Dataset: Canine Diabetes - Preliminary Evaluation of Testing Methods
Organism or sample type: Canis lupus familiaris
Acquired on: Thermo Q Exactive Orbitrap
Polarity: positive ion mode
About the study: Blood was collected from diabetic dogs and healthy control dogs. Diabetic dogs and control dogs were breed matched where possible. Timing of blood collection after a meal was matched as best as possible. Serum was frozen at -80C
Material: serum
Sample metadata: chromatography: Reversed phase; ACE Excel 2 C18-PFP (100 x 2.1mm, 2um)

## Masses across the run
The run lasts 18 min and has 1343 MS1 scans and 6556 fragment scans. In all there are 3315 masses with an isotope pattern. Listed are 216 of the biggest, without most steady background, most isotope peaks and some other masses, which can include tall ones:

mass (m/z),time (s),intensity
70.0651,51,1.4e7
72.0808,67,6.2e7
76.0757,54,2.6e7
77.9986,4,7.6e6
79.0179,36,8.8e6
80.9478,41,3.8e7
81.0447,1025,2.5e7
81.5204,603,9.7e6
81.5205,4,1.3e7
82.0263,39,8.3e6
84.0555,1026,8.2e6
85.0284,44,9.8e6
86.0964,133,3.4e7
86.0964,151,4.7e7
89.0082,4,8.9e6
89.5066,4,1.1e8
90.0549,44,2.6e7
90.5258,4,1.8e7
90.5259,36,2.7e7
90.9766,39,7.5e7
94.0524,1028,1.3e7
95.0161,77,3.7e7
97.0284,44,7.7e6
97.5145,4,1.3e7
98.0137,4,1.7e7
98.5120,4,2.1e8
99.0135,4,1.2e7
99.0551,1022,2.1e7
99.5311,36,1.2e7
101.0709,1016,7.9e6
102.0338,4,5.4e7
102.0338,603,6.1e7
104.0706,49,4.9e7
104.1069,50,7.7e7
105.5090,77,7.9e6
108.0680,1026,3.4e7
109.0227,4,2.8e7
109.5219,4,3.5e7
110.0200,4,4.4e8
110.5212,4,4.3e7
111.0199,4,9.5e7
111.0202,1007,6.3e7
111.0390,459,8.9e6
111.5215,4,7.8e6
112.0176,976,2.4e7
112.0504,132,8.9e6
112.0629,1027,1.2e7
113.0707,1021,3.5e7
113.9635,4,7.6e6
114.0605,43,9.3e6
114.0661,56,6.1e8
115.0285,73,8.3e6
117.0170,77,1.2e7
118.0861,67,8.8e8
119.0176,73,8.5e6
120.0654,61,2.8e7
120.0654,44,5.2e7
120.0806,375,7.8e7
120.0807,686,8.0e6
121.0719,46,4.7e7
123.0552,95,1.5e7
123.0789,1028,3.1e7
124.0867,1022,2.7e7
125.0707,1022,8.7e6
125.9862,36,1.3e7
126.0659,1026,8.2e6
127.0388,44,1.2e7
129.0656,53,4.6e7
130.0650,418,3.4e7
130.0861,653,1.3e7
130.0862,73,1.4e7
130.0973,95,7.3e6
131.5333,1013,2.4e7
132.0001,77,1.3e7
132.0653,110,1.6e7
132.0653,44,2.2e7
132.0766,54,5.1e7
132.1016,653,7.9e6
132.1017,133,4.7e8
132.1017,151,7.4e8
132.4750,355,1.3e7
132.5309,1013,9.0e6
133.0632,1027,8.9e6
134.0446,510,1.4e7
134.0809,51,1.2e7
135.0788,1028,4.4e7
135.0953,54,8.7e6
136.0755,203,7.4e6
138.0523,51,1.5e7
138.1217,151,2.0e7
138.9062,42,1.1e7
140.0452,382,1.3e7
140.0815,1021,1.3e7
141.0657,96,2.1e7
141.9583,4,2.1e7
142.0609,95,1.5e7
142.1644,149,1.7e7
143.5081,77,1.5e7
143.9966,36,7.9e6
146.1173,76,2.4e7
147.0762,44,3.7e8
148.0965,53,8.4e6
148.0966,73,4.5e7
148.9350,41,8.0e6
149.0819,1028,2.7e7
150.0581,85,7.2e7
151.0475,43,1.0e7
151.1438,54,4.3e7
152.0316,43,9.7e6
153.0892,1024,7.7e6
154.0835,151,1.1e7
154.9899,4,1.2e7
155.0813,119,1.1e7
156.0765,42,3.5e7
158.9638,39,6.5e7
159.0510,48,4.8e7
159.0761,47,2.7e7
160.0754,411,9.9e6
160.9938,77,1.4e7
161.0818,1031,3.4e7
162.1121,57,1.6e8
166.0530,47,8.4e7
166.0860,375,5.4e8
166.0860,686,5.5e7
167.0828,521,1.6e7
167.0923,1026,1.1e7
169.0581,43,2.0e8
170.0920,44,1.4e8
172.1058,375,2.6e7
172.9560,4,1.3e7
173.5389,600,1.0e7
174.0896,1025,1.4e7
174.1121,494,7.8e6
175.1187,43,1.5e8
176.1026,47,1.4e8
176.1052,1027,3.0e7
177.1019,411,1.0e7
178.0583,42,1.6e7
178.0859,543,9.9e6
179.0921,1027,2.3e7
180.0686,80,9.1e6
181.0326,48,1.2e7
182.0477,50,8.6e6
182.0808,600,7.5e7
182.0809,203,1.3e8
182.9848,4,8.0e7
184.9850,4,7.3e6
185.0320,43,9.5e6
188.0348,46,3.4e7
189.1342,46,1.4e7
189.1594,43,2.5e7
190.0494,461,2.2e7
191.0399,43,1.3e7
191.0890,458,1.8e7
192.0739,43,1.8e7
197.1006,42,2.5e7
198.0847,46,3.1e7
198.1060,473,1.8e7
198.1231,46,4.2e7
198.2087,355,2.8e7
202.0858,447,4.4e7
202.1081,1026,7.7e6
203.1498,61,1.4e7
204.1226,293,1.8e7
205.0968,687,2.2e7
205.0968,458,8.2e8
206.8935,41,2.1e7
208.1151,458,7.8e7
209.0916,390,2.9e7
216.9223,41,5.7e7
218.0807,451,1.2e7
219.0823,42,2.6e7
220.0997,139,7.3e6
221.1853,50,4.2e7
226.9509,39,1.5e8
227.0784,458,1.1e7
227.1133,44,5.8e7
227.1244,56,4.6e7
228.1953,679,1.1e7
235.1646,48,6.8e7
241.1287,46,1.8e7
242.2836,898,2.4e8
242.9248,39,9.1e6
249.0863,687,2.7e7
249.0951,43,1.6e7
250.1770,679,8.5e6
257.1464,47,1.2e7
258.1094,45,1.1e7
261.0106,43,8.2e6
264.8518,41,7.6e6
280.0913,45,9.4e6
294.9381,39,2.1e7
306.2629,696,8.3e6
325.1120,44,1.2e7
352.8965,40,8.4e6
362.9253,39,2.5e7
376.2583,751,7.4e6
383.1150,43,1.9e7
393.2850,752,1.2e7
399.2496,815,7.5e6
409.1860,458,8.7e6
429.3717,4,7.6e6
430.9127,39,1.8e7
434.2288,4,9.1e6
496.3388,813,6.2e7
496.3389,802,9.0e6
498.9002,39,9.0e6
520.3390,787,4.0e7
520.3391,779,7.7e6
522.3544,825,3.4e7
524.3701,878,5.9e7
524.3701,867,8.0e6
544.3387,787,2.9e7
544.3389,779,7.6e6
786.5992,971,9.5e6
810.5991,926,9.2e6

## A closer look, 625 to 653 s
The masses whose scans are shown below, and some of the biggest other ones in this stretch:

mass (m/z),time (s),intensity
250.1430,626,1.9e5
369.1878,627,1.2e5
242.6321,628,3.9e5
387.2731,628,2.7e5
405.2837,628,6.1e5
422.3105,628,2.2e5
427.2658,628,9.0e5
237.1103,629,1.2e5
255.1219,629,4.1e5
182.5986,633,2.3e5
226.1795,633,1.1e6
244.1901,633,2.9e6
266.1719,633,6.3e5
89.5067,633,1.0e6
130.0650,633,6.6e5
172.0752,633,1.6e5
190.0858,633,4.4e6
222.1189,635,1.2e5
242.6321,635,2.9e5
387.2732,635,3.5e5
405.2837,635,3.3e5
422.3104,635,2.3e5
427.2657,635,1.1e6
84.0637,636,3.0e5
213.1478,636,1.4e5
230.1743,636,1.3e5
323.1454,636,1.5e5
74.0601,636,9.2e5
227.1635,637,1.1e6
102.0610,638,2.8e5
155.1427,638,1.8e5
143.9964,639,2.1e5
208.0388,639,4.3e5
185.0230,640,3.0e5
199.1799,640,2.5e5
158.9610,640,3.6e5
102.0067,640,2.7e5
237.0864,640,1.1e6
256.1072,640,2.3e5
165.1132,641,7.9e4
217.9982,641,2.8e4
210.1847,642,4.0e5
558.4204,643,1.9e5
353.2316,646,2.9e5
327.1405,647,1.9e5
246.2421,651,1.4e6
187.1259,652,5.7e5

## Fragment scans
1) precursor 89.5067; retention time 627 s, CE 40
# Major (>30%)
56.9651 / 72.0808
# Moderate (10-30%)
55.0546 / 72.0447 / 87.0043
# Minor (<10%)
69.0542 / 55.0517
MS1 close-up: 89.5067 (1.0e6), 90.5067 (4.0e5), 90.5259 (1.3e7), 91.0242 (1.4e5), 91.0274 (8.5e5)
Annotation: No confident formula. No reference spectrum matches.

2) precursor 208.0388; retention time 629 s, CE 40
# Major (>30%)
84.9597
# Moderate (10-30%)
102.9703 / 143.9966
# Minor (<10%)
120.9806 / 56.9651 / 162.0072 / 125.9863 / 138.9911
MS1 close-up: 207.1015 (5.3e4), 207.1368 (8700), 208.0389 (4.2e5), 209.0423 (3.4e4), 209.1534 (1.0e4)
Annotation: Likely inorganic or metal-containing ion.

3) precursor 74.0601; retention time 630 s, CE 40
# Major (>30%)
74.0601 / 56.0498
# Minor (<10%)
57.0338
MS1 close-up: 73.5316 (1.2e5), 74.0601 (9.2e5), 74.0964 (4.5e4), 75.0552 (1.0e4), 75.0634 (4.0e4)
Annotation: [M+H]+ of C3H7NO; best candidate, uncertain: Aminoacetone, CC(=O)CN.
Possible structures for C3H7NO [M+H]+ (probability): Aminoacetone, CC(=O)CN, p=52% | none of these, p=48%
Peak formulas, by exact mass: 56.0498 C3H6N+ (loss of H2O) | 57.0338 C3H5O+ (loss of NH3) | 74.0601 precursor

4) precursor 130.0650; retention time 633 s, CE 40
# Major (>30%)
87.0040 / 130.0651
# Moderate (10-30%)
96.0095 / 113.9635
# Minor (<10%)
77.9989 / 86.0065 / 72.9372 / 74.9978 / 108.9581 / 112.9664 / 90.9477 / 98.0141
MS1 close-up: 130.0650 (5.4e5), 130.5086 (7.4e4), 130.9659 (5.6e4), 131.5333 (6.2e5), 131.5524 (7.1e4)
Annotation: The ion is C9H8N+. May be an in-source fragment. Much of the strong signal is not assigned to this ion.

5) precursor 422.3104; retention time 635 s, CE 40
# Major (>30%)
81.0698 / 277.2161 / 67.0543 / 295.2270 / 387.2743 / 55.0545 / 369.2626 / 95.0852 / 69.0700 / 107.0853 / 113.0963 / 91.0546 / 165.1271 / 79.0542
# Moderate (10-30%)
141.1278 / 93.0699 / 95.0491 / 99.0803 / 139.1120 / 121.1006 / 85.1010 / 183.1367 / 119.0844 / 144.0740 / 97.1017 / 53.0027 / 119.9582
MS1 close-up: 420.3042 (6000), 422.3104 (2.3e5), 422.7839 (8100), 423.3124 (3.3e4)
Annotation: C21H44NO7+; most likely C21H40O7 as [M+NH4]+. No structure assigned.
Peak formulas, by exact mass: 53.0027 C3HO+ | 55.0545 C4H7+ | 67.0543 C5H7+ | 69.0700 C5H9+ | 79.0542 C6H7+ | 81.0698 C6H9+ | 85.1010 C6H13+ | 91.0546 C7H7+ | 93.0699 C7H9+ | 95.0491 C6H7O+ | 95.0852 C7H11+ | 97.1017 C7H13+ | 99.0803 C6H11O+ | 107.0853 C8H11+ | 113.0963 C7H13O+ | 121.1006 C9H13+ | 139.1120 C9H15O+ | 141.1278 C9H17O+ | 165.1271 C11H17O+ | 277.2161 C18H29O2+ | 295.2270 C18H31O3+ | 369.2626 C21H37O5+ (loss of 2 H2O + NH3) | 387.2743 C21H39O6+ (loss of H2O + NH3)

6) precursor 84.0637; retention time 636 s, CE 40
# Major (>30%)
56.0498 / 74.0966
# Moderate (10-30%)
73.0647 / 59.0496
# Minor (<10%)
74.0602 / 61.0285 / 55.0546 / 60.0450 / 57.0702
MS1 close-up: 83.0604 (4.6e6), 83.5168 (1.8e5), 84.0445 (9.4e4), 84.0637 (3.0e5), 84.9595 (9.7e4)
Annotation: The ion is C4H7N2+. What was isolated is the M+1 isotope of that ion. The spectrum may be mixed.

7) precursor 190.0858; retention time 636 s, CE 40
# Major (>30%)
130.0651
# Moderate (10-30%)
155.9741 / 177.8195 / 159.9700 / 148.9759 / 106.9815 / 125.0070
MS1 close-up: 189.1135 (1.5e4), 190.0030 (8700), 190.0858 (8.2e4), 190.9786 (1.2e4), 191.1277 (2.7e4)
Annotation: C11H12NO2+; most likely C11H11NO2 as [M+H]+. No structure assigned. Much of the strong signal is not assigned to this ion.

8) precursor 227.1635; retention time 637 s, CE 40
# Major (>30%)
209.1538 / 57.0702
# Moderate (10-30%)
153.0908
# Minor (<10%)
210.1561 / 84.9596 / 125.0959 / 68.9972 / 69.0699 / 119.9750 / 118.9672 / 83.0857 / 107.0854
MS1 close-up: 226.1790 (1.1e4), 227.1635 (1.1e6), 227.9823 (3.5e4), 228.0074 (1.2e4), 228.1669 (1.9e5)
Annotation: The ion is C13H23O3+.
Peak formulas, by exact mass: 57.0702 C4H9+ | 68.9972 C3HO2+ | 69.0699 C5H9+ | 125.0959 C8H13O+ | 153.0908 C9H13O2+ (loss of C4H10O) | 209.1538 C13H21O2+ (loss of H2O)

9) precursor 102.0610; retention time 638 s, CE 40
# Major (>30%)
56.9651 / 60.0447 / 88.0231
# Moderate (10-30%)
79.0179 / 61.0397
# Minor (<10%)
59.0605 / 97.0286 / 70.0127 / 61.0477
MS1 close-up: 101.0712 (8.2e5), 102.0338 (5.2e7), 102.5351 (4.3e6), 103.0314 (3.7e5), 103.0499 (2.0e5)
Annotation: No confident formula. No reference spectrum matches. The spectrum may be mixed.

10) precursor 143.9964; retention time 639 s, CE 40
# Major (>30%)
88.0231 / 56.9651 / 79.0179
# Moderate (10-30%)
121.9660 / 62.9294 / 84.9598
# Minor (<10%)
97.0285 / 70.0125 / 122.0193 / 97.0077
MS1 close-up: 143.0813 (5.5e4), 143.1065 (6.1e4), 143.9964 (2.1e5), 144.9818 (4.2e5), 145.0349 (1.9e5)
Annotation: No confident formula. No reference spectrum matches.

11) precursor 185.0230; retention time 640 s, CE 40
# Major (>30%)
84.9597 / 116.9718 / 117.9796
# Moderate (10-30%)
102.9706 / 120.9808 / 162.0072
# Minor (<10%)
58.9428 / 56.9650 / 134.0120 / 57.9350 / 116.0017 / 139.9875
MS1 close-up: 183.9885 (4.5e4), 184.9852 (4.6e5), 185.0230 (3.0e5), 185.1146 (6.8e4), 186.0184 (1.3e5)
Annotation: Likely inorganic or metal-containing ion. The spectrum may be mixed.

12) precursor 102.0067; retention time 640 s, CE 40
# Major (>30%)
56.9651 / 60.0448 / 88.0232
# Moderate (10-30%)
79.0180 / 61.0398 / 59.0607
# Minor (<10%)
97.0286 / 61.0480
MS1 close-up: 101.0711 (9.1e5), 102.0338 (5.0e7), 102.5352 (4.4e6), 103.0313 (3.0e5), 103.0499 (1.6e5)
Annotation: No confident formula. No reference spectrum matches. The spectrum may be mixed.

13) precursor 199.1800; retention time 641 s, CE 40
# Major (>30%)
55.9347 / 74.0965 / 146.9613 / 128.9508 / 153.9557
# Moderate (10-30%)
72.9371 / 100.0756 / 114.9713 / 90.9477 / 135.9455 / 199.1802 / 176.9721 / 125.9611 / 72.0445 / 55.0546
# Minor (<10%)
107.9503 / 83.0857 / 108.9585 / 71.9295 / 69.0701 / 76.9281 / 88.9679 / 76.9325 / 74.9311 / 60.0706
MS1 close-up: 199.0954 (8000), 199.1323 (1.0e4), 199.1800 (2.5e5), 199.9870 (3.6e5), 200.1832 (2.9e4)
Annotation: Best ion formula, uncertain: C11H23N2O+. The call may need more than this one scan. Much of the strong signal is not assigned to this ion.

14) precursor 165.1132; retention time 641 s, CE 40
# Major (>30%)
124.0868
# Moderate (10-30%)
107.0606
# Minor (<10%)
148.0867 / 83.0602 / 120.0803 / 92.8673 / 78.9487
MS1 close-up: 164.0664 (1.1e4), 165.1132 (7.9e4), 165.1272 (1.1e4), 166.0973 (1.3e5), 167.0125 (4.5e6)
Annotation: The ion is C8H13N4+.
Peak formulas, by exact mass: 83.0602 C4H7N2+ (loss of C4H6N2) | 107.0606 C6H7N2+ (loss of C2H6N2) | 124.0868 C6H10N3+ (loss of C2H3N) | 148.0867 C8H10N3+ (loss of NH3)

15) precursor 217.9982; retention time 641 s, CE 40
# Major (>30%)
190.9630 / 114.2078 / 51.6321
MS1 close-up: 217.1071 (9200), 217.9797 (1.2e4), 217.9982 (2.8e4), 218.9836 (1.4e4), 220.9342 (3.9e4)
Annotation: Likely inorganic or metal-containing ion. A better scan would help confirm this.

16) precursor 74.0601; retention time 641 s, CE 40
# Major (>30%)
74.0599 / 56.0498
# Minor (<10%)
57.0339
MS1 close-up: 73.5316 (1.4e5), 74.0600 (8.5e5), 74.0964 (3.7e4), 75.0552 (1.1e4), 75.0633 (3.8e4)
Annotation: [M+H]+ of C3H7NO; best candidate, uncertain: Aminoacetone, CC(=O)CN.
Possible structures for C3H7NO [M+H]+ (probability): Aminoacetone, CC(=O)CN, p=52% | none of these, p=48%
Peak formulas, by exact mass: 56.0498 C3H6N+ (loss of H2O) | 57.0339 C3H5O+ (loss of NH3) | 74.0599 precursor

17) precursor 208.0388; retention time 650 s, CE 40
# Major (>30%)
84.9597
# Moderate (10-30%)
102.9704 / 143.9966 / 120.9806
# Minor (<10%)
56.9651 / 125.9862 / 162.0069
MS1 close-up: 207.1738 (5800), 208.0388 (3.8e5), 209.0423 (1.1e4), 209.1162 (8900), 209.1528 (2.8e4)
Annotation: Likely inorganic or metal-containing ion.

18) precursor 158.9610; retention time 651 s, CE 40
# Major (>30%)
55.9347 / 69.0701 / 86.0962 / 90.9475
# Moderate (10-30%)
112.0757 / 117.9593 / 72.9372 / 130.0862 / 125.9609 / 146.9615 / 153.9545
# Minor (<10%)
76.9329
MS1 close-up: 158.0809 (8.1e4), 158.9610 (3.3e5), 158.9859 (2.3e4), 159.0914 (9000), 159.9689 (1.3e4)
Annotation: Likely inorganic or metal-containing ion. A better scan would help confirm this.

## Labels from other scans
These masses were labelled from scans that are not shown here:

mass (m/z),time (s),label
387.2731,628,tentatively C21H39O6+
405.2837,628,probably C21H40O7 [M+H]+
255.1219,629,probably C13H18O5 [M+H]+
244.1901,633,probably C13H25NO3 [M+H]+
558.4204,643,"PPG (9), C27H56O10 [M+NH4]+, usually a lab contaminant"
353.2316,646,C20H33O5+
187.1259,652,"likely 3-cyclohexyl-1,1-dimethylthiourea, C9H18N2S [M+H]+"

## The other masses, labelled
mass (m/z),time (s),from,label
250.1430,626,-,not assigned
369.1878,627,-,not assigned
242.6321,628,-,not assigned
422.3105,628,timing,probably [M+NH4]+ of the molecule that gives 405.2837 (C21H40O7)
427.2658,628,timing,probably [M+Na]+ of the molecule that gives 405.2837 (C21H40O7)
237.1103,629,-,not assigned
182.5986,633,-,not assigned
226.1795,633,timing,probably [M+H-H2O]+ of the molecule that gives 244.1901 (C13H25NO3)
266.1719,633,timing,probably [M+Na]+ of the molecule that gives 244.1901 (C13H25NO3)
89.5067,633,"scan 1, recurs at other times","not assigned (perhaps background, or a peak's tail)"
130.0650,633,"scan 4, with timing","C9H8N+, probably an in-source fragment of the molecule that gives 190.0858 (C11H11NO2)"
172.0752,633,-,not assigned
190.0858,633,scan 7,probably C11H11NO2 [M+H]+ (the spectrum may be mixed)
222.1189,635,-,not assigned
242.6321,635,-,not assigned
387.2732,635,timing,probably [M+H-H2O]+ of the molecule that gives 422.3104 (C21H40O7)
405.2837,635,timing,probably [M+H]+ of the molecule that gives 422.3104 (C21H40O7)
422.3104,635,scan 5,probably C21H40O7 [M+NH4]+
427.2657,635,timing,probably [M+Na]+ of the molecule that gives 422.3104 (C21H40O7)
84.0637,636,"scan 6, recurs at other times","perhaps an isotope peak of C4H7N2+ (perhaps background, or a peak's tail)"
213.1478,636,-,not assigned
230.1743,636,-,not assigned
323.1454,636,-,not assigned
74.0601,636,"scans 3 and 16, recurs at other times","tentatively Aminoacetone, C3H7NO [M+H]+ (perhaps background, or a peak's tail)"
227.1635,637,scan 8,C13H23O3+
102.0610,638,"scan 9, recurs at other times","not assigned (perhaps background, or a peak's tail)"
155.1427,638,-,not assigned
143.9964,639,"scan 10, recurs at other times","not assigned (perhaps background, or a peak's tail)"
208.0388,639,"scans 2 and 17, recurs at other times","probably an inorganic or metal-containing ion (perhaps background, or a peak's tail)"
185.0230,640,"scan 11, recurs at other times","probably an inorganic or metal-containing ion (perhaps background, or a peak's tail)"
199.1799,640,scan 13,tentatively C11H23N2O+ (the spectrum may be mixed)
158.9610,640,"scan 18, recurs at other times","probably an inorganic or metal-containing ion (perhaps background, or a peak's tail)"
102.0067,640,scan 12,not assigned
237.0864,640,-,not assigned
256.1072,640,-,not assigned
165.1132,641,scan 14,C8H13N4+
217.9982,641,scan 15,probably an inorganic or metal-containing ion
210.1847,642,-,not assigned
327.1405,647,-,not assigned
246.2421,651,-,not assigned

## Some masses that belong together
- At 628 s, 3 masses probably come from one molecule, C21H40O7: 405.2837 [M+H]+, 427.2658 [M+Na]+ and 422.3105 [M+NH4]+.
- At 633 s, 3 masses probably come from one molecule, C13H25NO3: 244.1901 [M+H]+, 266.1719 [M+Na]+ and 226.1795 [M+H-H2O]+.
- At 633 s, 2 masses probably come from one molecule, C11H11NO2: 190.0858 [M+H]+ and 130.0650 fragment.
- At 635 s, 4 masses probably come from one molecule, C21H40O7: 422.3104 [M+NH4]+, 405.2837 [M+H]+, 427.2657 [M+Na]+ and 387.2732 [M+H-H2O]+.